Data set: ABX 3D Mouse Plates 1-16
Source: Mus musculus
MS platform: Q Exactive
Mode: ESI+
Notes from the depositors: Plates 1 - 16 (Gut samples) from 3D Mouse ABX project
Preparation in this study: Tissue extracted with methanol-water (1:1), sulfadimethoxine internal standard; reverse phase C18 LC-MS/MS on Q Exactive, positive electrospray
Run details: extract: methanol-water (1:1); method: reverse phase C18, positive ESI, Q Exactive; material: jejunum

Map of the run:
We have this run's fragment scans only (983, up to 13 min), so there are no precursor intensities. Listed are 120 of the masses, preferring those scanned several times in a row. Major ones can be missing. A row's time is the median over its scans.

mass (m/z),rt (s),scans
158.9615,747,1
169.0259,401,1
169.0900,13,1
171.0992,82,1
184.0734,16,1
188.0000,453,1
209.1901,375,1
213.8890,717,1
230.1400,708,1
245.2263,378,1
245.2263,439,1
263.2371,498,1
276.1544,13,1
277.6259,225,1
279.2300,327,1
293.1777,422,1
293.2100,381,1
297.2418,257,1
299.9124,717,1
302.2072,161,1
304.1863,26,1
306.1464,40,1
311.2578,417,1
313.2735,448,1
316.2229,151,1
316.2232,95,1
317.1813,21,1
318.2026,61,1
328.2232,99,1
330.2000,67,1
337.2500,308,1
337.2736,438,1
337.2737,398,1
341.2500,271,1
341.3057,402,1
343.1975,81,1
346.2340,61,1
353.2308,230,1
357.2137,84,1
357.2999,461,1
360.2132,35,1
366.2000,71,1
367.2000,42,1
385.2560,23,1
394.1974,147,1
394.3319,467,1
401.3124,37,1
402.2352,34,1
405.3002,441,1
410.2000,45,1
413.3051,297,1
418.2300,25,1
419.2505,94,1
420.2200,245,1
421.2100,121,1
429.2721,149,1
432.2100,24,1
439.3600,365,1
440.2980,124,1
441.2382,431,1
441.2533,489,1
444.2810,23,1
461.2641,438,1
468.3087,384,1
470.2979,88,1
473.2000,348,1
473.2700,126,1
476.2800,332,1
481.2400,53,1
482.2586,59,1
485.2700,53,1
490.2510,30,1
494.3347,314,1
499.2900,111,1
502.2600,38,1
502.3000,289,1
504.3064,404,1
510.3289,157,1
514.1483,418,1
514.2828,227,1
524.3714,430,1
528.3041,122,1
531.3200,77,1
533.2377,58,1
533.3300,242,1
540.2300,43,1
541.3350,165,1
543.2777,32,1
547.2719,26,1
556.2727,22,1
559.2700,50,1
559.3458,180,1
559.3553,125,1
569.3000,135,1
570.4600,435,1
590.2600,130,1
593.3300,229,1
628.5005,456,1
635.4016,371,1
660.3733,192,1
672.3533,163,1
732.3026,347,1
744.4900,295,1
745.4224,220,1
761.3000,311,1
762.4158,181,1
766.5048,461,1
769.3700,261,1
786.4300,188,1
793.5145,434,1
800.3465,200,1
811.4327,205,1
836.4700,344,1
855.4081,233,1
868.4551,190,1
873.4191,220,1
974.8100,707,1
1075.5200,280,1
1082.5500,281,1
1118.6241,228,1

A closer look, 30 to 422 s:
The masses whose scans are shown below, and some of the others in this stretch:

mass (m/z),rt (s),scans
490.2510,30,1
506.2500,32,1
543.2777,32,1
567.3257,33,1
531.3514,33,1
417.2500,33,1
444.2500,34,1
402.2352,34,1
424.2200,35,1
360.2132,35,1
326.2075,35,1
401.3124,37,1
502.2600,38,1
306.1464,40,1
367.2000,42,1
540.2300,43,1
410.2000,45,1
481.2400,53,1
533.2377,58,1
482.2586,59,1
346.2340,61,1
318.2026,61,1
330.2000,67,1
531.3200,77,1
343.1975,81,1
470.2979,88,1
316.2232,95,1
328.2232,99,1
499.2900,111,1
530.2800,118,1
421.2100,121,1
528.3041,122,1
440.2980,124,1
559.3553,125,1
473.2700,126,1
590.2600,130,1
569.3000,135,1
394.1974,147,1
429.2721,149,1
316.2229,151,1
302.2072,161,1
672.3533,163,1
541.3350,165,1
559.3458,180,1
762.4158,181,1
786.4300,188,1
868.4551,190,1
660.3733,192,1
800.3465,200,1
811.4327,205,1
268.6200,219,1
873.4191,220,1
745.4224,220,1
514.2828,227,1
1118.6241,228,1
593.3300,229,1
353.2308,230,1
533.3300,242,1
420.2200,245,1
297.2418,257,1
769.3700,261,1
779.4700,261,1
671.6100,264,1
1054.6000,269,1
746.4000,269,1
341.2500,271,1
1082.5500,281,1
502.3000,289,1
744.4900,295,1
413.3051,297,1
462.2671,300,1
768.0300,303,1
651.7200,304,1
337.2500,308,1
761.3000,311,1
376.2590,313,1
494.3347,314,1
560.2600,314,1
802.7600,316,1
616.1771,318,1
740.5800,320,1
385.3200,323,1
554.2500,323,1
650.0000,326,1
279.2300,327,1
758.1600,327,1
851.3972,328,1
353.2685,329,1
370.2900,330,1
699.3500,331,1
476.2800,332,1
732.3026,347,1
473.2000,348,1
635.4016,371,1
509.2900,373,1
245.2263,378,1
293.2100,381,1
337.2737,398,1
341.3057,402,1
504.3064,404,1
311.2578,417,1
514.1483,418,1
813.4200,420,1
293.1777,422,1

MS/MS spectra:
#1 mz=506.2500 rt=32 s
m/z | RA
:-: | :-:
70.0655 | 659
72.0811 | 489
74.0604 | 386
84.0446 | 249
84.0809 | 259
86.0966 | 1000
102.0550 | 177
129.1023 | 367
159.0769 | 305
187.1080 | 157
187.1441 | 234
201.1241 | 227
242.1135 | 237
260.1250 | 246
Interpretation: Low-mass fragments fit 159.0769 C6H11N2O3+, 102.0550 C4H8NO2+, 86.0966 C5H12N+, 84.0809 C5H10N+, 84.0446 C4H6NO+, 74.0604 C3H8NO+, 72.0811 C4H10N+, 70.0655 C4H8N+. Ranked ion formulas (unconfirmed): C25H36N3O8+, score 0.42.

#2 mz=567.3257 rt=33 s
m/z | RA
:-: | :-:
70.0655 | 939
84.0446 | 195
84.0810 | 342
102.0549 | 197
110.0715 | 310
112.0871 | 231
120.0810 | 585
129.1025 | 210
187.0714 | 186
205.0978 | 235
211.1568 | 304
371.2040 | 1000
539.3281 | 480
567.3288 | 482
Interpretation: Ion formula probably C25H43N8O7+. This ion alone may not settle the call.
Fragment ions:
567.3288 C25H43N8O7+ (precursor)
371.2040 C15H27N6O5+
205.0978 C11H13N2O2+
187.0714 C7H11N2O4+
120.0810 C8H10N+
112.0871 C5H10N3+
110.0715 C5H8N3+
102.0549 C4H8NO2+
84.0810 C5H10N+
84.0446 C4H6NO+
70.0655 C4H8N+

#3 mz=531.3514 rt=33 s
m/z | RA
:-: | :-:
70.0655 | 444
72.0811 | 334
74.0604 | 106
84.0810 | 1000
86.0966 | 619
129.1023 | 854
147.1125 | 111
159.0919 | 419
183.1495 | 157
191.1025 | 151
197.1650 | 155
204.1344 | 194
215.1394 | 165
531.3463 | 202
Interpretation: Likely formula C24H46N6O7 ([M+H]+, ion C24H47N6O7+). Class: Carboxylic acids and derivatives.
Fragment ions:
531.3463 C24H47N6O7+ (precursor)
215.1394 C10H19N2O3+
204.1344 C8H18N3O3+
197.1650 C11H21N2O+
191.1025 C7H15N2O4+
183.1495 C10H19N2O+
159.0919 C10H11N2+
147.1125 C6H15N2O2+
86.0966 C5H12N+
84.0810 C5H10N+
74.0604 C3H8NO+
72.0811 C4H10N+
70.0655 C4H8N+

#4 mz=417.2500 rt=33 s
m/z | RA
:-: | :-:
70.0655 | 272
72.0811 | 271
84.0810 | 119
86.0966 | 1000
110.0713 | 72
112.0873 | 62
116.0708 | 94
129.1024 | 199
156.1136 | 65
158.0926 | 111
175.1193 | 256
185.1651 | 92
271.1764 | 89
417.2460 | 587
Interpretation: Ranked ion formulas (unconfirmed): C22H33N4O4+, score 0.75. The first would be C22H32N4O4 as [M+H]+. If C22H33N4O4+: peaks explained: 271.1764 C12H23N4O3+, 185.1651 C10H21N2O+, 175.1193 C6H15N4O2+, 158.0926 C6H12N3O2+, 156.1136 C7H14N3O+, 116.0708 C5H10NO2+, 112.0873 C5H10N3+, 110.0713 C5H8N3+, 86.0966 C5H12N+, 84.0810 C5H10N+, 72.0811 C4H10N+, 70.0655 C4H8N+.

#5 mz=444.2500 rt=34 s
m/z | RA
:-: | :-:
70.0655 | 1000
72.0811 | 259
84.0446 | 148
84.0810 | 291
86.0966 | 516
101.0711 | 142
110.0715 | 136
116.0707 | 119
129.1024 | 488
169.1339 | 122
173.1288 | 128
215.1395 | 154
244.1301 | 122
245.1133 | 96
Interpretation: Low-mass fragments fit 173.1288 C8H17N2O2+, 169.1339 C9H17N2O+, 116.0707 C5H10NO2+, 110.0715 C5H8N3+, 101.0711 C4H9N2O+, 86.0966 C5H12N+, 84.0810 C5H10N+, 84.0446 C4H6NO+, 72.0811 C4H10N+, 70.0655 C4H8N+. Ranked ion formulas (unconfirmed): C24H34N3O5+, score 0.23.

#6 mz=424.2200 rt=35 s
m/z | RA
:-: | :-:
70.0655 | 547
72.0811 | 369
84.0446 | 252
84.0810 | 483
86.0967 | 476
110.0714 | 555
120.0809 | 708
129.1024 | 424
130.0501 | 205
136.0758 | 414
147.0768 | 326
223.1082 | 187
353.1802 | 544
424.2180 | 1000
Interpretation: Low-mass fragments fit 147.0768 C5H11N2O3+, 136.0758 C8H10NO+, 130.0501 C5H8NO3+, 120.0809 C8H10N+, 110.0714 C5H8N3+, 86.0967 C5H12N+, 84.0810 C5H10N+, 84.0446 C4H6NO+, 72.0811 C4H10N+, 70.0655 C4H8N+.

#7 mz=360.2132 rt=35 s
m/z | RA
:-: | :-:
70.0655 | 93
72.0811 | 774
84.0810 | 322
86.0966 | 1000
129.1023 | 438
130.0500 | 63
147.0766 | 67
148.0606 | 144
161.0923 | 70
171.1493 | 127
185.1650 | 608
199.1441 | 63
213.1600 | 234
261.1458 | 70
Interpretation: Likely formula C16H29N3O6 ([M+H]+, ion C16H30N3O6+). Class: Polypeptides.
Fragment ions:
261.1458 C11H21N2O5+ (C5H9NO lost)
213.1600 C11H21N2O2+
199.1441 C10H19N2O2+
185.1650 C10H21N2O+
171.1493 C9H19N2O+
161.0923 C6H13N2O3+
148.0606 C5H10NO4+
147.0766 C5H11N2O3+
130.0500 C5H8NO3+
86.0966 C5H12N+
84.0810 C5H10N+
72.0811 C4H10N+
70.0655 C4H8N+
Structure candidates for C16H29N3O6 [M+H]+, most likely first:
0.06 Val-Ile-Glu, CCC(C)C(NC(=O)C(N)C(C)C)C(=O)NC(CCC(=O)O)C(=O)O
0.04 Leu-Val-Glu, CC(C)CC(N)C(=O)NC(C(=O)NC(CCC(=O)O)C(=O)O)C(C)C
0.04 Ile-Val-Glu, CCC(C)C(N)C(=O)NC(C(=O)NC(CCC(=O)O)C(=O)O)C(C)C
0.86 none of these

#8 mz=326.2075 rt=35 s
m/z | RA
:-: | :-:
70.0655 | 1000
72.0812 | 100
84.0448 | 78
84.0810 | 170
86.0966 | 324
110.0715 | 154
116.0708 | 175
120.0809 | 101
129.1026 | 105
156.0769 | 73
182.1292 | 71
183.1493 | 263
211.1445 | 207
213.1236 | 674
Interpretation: Tentatively Ile-Pro-Pro, CCC(C)C(N)C(=O)N1CCCC1C(=O)N1CCCC1C(=O)O or a related isomer (C16H27N3O4, [M+H]+). Class: Polypeptides.
Fragment ions:
213.1236 C10H17N2O3+
211.1445 C11H19N2O2+
183.1493 C10H19N2O+
182.1292 C9H16N3O+
156.0769 C6H10N3O2+
120.0809 C8H10N+
116.0708 C5H10NO2+
110.0715 C5H8N3+
86.0966 C5H12N+
84.0810 C5H10N+
84.0448 C4H6NO+
72.0812 C4H10N+
70.0655 C4H8N+

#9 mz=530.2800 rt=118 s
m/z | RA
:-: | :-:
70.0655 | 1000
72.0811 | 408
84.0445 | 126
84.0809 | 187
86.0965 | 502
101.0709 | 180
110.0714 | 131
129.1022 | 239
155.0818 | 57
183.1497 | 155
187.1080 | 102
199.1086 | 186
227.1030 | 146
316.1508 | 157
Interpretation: Low-mass fragments fit 155.0818 C7H11N2O2+, 110.0714 C5H8N3+, 101.0709 C4H9N2O+, 86.0965 C5H12N+, 84.0809 C5H10N+, 84.0445 C4H6NO+, 72.0811 C4H10N+, 70.0655 C4H8N+.

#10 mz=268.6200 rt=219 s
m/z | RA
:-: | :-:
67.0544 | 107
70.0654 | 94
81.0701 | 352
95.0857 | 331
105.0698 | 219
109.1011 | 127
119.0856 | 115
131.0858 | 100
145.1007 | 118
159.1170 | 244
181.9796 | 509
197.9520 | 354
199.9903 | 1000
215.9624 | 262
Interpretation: Low-mass fragments fit 67.0544 C5H7+.

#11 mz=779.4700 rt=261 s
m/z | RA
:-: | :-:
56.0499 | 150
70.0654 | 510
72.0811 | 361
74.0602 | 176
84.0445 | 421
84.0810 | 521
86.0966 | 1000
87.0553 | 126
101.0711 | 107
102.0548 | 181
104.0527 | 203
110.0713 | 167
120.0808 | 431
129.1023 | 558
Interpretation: Low-mass fragments fit 120.0808 C8H10N+, 110.0713 C5H8N3+, 102.0548 C4H8NO2+, 101.0711 C4H9N2O+, 87.0553 C3H7N2O+, 86.0966 C5H12N+, 84.0810 C5H10N+, 84.0445 C4H6NO+, 74.0602 C3H8NO+, 72.0811 C4H10N+, 70.0654 C4H8N+, 56.0499 C3H6N+.

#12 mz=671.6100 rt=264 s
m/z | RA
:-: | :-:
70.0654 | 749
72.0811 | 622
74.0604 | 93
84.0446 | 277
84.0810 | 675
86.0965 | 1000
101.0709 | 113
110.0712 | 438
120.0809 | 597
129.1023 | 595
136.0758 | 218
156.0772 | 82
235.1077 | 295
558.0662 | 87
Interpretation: Low-mass fragments fit 156.0772 C6H10N3O2+, 136.0758 C8H10NO+, 120.0809 C8H10N+, 110.0712 C5H8N3+, 101.0709 C4H9N2O+, 86.0965 C5H12N+, 84.0810 C5H10N+, 84.0446 C4H6NO+, 74.0604 C3H8NO+, 72.0811 C4H10N+, 70.0654 C4H8N+. Ranked ion formulas (unconfirmed): C43H79N2O3+, score 0.22.

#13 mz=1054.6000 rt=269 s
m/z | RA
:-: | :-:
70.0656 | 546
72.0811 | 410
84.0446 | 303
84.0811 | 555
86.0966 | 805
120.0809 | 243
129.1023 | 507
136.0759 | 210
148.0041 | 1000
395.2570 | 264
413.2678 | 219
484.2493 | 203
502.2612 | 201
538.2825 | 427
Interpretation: Low-mass fragments fit 136.0759 C8H10NO+, 120.0809 C8H10N+, 86.0966 C5H12N+, 84.0811 C5H10N+, 84.0446 C4H6NO+, 72.0811 C4H10N+, 70.0656 C4H8N+.

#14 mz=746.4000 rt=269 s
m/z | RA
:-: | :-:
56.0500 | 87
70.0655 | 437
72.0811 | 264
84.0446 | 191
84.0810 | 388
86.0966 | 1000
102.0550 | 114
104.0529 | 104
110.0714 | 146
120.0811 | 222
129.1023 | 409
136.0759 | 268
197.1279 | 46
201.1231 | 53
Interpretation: Low-mass fragments fit 136.0759 C8H10NO+, 120.0811 C8H10N+, 110.0714 C5H8N3+, 102.0550 C4H8NO2+, 86.0966 C5H12N+, 84.0810 C5H10N+, 84.0446 C4H6NO+, 72.0811 C4H10N+, 70.0655 C4H8N+, 56.0500 C3H6N+. Ranked ion formulas (unconfirmed): C40H57N3NaO9+, score 0.16.

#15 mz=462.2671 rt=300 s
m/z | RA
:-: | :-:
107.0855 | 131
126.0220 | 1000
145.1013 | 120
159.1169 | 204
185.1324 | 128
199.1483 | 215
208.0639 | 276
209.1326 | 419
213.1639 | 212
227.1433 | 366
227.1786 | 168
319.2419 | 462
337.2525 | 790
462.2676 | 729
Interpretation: Ion formula probably C26H40NO4S+.
Fragment ions:
462.2676 C26H40NO4S+ (precursor)
337.2525 C24H33O+
319.2419 C24H31+
227.1433 C16H19O+
213.1639 C16H21+
209.1326 C16H17+
208.0639 C7H14NO4S+
199.1483 C15H19+
185.1324 C14H17+
159.1169 C12H15+
145.1013 C11H13+
126.0220 C2H8NO3S+
107.0855 C8H11+

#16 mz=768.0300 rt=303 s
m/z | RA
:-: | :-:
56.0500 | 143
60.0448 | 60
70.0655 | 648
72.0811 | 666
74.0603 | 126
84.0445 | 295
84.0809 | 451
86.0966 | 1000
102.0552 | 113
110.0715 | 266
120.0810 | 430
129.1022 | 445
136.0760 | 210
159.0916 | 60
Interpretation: Low-mass fragments fit 159.0916 C10H11N2+, 136.0760 C8H10NO+, 120.0810 C8H10N+, 110.0715 C5H8N3+, 102.0552 C4H8NO2+, 86.0966 C5H12N+, 84.0809 C5H10N+, 84.0445 C4H6NO+, 74.0603 C3H8NO+, 72.0811 C4H10N+, 70.0655 C4H8N+, 60.0448 C2H6NO+, 56.0500 C3H6N+.

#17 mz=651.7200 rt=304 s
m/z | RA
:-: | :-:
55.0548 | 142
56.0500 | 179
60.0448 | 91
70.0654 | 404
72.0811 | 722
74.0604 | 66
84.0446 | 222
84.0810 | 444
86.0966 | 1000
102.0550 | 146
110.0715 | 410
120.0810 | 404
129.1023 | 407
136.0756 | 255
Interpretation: Low-mass fragments fit 136.0756 C8H10NO+, 120.0810 C8H10N+, 110.0715 C5H8N3+, 102.0550 C4H8NO2+, 86.0966 C5H12N+, 84.0810 C5H10N+, 84.0446 C4H6NO+, 74.0604 C3H8NO+, 72.0811 C4H10N+, 70.0654 C4H8N+, 60.0448 C2H6NO+, 56.0500 C3H6N+, 55.0548 C4H7+.

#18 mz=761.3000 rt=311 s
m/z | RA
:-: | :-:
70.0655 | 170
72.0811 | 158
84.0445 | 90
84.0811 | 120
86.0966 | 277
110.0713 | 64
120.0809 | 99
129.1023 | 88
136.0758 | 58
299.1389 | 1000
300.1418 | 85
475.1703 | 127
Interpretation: Ion formula probably C39H45N4O12+.
Fragment ions:
475.1703 C23H27N2O9+
299.1389 C17H19N2O3+
136.0758 C8H10NO+
120.0809 C8H10N+
110.0713 C5H8N3+
86.0966 C5H12N+
84.0811 C5H10N+
84.0445 C4H6NO+
72.0811 C4H10N+
70.0655 C4H8N+

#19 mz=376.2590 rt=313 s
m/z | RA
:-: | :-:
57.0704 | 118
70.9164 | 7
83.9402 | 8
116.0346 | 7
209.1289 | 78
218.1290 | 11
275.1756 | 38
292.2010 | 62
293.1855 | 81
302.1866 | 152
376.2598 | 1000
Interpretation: [M+H]+ of C21H33N3O3, probably CC(C)(C)C(=O)Nc1cc(NC(=O)C(C)(C)C)cc(NC(=O)C(C)(C)C)c1.
Fragment ions:
376.2598 C21H34N3O3+ (precursor)
302.1866 C17H24N3O2+ (C4H10O lost)
293.1855 C16H25N2O3+ (C5H9N lost)
275.1756 C16H23N2O2+ from *c1cc(NC(=O)C(C)(C)C)cc(NC(=O)C(C)(C)C)c1
218.1290 C12H16N3O+
209.1289 C11H17N2O2+
116.0346 C4H6NO3+
57.0704 C4H9+ from *C(C)(C)C
Structure candidates for C21H33N3O3 [M+H]+, most likely first:
0.75 CC(C)(C)C(=O)Nc1cc(NC(=O)C(C)(C)C)cc(NC(=O)C(C)(C)C)c1
0.25 none of these

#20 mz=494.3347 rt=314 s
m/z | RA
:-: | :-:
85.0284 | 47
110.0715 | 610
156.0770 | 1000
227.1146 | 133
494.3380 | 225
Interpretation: Tentatively CCCCCCCCCCCCCC(=O)NCC(=O)NC(C)C(=O)NC(Cc1cnc[nH]1)C(=O)O or a related isomer (C25H43N5O5, [M+H]+). Class: Polypeptides.
Fragment ions:
494.3380 C25H44N5O5+ (precursor)
227.1146 C9H15N4O3+
156.0770 C6H10N3O2+
110.0715 C5H8N3+
85.0284 C4H5O2+

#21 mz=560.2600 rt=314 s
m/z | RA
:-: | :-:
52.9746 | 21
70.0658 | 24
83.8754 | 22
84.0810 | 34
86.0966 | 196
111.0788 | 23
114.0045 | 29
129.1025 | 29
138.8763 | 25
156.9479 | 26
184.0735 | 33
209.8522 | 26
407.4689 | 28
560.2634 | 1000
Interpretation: Low-mass fragments fit 86.0966 C5H12N+, 84.0810 C5H10N+, 70.0658 C4H8N+.

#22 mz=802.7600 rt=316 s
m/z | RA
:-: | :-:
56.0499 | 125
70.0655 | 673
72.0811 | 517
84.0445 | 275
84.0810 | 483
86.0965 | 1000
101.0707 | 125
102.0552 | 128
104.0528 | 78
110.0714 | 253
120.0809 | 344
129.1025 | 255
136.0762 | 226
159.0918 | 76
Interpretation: Low-mass fragments fit 159.0918 C10H11N2+, 136.0762 C8H10NO+, 120.0809 C8H10N+, 110.0714 C5H8N3+, 102.0552 C4H8NO2+, 101.0707 C4H9N2O+, 86.0965 C5H12N+, 84.0810 C5H10N+, 84.0445 C4H6NO+, 72.0811 C4H10N+, 70.0655 C4H8N+, 56.0499 C3H6N+.

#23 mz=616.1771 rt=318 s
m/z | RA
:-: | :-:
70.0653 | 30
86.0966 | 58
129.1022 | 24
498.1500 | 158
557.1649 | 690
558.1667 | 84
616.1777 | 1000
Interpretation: Low-mass fragments fit 86.0966 C5H12N+. Ranked ion formulas (unconfirmed): C28H30N3O13+, score 0.14.

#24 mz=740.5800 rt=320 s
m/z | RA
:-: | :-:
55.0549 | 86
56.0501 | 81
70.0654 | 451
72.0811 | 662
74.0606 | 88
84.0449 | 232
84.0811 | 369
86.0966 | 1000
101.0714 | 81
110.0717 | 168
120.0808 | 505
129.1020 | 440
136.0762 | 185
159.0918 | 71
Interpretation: Low-mass fragments fit 159.0918 C10H11N2+, 136.0762 C8H10NO+, 120.0808 C8H10N+, 110.0717 C5H8N3+, 101.0714 C4H9N2O+, 86.0966 C5H12N+, 84.0811 C5H10N+, 84.0449 C4H6NO+, 74.0606 C3H8NO+, 72.0811 C4H10N+, 70.0654 C4H8N+, 56.0501 C3H6N+, 55.0549 C4H7+.

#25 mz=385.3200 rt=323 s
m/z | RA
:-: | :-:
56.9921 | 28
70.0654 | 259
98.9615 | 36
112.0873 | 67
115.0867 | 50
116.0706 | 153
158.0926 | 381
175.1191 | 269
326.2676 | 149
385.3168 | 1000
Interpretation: Tentatively C14:0 N-Acyl Arginine, CCCCCCCCCCCCCC(=O)NC(CCCN=C(N)N)C(=O)O or a related isomer (C20H40N4O3, [M+H]+).
Fragment ions:
385.3168 C20H41N4O3+ (precursor)
175.1191 C6H15N4O2+
158.0926 C6H12N3O2+
116.0706 C5H10NO2+
115.0867 C5H11N2O+
112.0873 C5H10N3+
70.0654 C4H8N+

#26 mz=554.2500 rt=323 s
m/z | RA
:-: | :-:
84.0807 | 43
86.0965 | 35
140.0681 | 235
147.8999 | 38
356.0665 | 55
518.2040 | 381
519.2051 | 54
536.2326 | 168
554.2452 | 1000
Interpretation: Low-mass fragments fit 86.0965 C5H12N+, 84.0807 C5H10N+.

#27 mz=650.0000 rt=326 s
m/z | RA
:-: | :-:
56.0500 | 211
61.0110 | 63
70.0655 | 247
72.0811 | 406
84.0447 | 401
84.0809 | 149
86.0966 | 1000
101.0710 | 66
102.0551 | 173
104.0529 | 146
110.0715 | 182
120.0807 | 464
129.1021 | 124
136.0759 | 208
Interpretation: Low-mass fragments fit 136.0759 C8H10NO+, 120.0807 C8H10N+, 110.0715 C5H8N3+, 102.0551 C4H8NO2+, 101.0710 C4H9N2O+, 86.0966 C5H12N+, 84.0809 C5H10N+, 84.0447 C4H6NO+, 72.0811 C4H10N+, 70.0655 C4H8N+, 56.0500 C3H6N+.

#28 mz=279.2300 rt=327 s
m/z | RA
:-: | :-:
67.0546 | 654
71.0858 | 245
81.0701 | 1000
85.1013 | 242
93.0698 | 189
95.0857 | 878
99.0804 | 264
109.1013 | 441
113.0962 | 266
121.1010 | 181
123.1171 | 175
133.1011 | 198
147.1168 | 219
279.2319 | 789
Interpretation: Low-mass fragments fit 147.1168 C11H15+, 133.1011 C10H13+, 121.1010 C9H13+, 113.0962 C7H13O+, 99.0804 C6H11O+, 95.0857 C7H11+, 93.0698 C7H9+, 85.1013 C6H13+, 71.0858 C5H11+, 67.0546 C5H7+. Ranked ion formulas (unconfirmed): C16H32NaO2+, score 0.09.

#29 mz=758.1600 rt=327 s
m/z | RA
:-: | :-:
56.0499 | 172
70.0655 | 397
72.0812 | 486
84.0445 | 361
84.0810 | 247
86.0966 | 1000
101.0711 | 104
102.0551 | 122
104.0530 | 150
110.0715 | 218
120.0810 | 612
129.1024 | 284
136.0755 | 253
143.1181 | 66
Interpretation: Low-mass fragments fit 143.1181 C7H15N2O+, 120.0810 C8H10N+, 110.0715 C5H8N3+, 102.0551 C4H8NO2+, 101.0711 C4H9N2O+, 86.0966 C5H12N+, 84.0810 C5H10N+, 84.0445 C4H6NO+, 72.0812 C4H10N+, 70.0655 C4H8N+, 56.0499 C3H6N+.

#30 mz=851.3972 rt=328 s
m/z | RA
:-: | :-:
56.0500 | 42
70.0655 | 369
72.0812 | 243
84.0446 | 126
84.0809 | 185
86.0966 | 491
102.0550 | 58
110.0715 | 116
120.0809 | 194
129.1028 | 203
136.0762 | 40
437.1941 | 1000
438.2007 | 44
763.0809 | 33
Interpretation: Low-mass fragments fit 120.0809 C8H10N+, 110.0715 C5H8N3+, 102.0550 C4H8NO2+, 86.0966 C5H12N+, 84.0809 C5H10N+, 84.0446 C4H6NO+, 72.0812 C4H10N+, 70.0655 C4H8N+.

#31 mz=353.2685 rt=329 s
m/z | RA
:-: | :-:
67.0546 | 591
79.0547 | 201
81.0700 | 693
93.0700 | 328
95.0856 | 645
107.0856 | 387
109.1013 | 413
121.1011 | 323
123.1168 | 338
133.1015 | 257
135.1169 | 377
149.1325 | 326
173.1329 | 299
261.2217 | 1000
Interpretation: Tentatively the lipid MG 18:3 (C21H36O4, [M+H]+).
Fragment ions:
261.2217 C18H29O+ (C3H8O3 lost)
173.1329 C13H17+
149.1325 C11H17+
135.1169 C10H15+
133.1015 C10H13+
123.1168 C9H15+
121.1011 C9H13+
109.1013 C8H13+
107.0856 C8H11+
95.0856 C7H11+
93.0700 C7H9+
81.0700 C6H9+
79.0547 C6H7+
67.0546 C5H7+

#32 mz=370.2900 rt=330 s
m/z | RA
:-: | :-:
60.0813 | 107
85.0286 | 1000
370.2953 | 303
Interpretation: Low-mass fragments fit 85.0286 C4H5O2+, 60.0813 C3H10N+.

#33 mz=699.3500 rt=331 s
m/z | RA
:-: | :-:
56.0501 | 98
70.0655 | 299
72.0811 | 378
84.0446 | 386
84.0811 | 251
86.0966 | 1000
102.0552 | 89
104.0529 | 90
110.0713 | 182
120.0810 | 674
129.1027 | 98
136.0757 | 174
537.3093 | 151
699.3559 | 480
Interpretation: Low-mass fragments fit 136.0757 C8H10NO+, 120.0810 C8H10N+, 110.0713 C5H8N3+, 102.0552 C4H8NO2+, 86.0966 C5H12N+, 84.0811 C5H10N+, 84.0446 C4H6NO+, 72.0811 C4H10N+, 70.0655 C4H8N+, 56.0501 C3H6N+. Ranked ion formulas (unconfirmed): C39H51N6O2S2+, score 0.18.

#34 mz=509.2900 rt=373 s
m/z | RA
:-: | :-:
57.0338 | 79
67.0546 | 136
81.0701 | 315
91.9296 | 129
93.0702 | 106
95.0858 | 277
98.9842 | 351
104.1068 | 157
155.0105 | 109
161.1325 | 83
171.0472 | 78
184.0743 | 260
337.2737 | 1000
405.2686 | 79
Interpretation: Low-mass fragments fit 161.1325 C12H17+, 104.1068 C5H14NO+, 95.0858 C7H11+, 93.0702 C7H9+, 81.0701 C6H9+, 67.0546 C5H7+, 57.0338 C3H5O+.

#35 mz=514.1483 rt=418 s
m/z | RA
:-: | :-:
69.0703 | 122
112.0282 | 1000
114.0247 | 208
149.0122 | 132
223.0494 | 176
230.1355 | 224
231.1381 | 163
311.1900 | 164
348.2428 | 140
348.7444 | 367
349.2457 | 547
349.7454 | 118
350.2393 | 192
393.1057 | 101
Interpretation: Low-mass fragments fit 69.0703 C5H9+.

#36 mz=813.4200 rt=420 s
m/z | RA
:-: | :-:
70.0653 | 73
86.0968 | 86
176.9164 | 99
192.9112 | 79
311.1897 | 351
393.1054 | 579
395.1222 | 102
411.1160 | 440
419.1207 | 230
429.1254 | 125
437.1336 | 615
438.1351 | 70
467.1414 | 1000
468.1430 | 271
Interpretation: Low-mass fragments fit 86.0968 C5H12N+, 70.0653 C4H8N+.

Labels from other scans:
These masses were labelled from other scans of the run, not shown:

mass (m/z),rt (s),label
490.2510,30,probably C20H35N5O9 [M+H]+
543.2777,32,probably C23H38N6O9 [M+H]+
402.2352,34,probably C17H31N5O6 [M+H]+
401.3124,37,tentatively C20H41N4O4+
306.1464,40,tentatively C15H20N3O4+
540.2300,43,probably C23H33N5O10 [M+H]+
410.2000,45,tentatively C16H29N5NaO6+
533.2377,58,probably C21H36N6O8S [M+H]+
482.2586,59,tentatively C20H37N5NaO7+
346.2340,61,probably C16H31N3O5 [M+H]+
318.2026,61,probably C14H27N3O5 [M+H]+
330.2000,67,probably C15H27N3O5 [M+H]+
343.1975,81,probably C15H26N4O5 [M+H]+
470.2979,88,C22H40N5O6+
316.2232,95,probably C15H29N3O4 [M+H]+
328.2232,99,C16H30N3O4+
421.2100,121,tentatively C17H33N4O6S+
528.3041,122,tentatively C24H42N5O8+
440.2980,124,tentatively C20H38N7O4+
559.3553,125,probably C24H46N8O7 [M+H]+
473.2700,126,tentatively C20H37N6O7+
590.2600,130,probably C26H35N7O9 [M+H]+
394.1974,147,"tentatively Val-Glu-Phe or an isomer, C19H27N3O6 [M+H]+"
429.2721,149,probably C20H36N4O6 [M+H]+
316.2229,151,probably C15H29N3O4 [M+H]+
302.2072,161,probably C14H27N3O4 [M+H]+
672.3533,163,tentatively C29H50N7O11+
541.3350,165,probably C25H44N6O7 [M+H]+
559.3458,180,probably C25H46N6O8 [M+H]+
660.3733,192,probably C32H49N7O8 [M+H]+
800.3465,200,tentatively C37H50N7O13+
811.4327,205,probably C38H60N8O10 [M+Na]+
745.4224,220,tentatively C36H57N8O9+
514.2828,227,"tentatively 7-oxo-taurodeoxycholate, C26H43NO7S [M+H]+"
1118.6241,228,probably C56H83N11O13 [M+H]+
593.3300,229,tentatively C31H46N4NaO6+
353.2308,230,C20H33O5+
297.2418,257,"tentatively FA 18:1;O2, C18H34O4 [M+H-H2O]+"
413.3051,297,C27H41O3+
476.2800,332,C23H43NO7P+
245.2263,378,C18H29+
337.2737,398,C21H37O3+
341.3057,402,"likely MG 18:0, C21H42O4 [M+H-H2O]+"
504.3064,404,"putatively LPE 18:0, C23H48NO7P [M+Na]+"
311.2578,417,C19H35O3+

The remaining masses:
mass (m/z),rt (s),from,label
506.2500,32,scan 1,no label
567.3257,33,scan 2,tentatively C25H43N8O7+
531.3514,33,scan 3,probably C24H46N6O7 [M+H]+
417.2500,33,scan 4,no label
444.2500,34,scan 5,no label
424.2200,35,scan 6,no label
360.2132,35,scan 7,probably C16H29N3O6 [M+H]+
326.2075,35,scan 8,"tentatively Ile-Pro-Pro or an isomer, C16H27N3O4 [M+H]+"
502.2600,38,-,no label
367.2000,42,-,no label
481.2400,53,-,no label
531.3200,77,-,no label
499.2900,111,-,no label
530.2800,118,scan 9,no label
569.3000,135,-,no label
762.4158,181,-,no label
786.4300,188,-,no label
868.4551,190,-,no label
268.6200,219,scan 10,no label
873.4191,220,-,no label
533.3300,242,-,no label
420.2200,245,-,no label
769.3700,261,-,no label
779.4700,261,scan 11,no label
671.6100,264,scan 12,no label
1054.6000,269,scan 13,no label
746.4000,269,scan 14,no label
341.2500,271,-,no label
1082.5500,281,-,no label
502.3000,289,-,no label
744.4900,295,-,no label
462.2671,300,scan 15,tentatively C26H40NO4S+
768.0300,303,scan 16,no label
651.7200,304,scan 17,no label
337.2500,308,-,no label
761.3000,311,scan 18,tentatively C39H45N4O12+
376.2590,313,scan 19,"likely CC(C)(C)C(=O)Nc1cc(NC(=O)C(C)(C)C)cc(NC(=O)C(C)(C)C)c1, C21H33N3O3 [M+H]+, usually a lab contaminant"
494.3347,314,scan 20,"tentatively CCCCCCCCCCCCCC(=O)NCC(=O)NC(C)C(=O)NC(Cc1cnc[nH]1)C(=O)O or an isomer, C25H43N5O5 [M+H]+"
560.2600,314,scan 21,no label
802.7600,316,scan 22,no label
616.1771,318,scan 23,no label
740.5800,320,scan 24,no label
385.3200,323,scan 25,"tentatively C14:0 N-Acyl Arginine or an isomer, C20H40N4O3 [M+H]+"
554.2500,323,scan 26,no label
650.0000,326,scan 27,no label
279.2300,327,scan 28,no label
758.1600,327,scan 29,no label
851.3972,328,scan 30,no label
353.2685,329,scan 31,"tentatively MG 18:3, C21H36O4 [M+H]+"
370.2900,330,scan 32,no label
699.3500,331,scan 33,no label
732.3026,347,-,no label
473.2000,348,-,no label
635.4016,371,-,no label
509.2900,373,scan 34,no label
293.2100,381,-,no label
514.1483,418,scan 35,no label
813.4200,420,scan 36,no label
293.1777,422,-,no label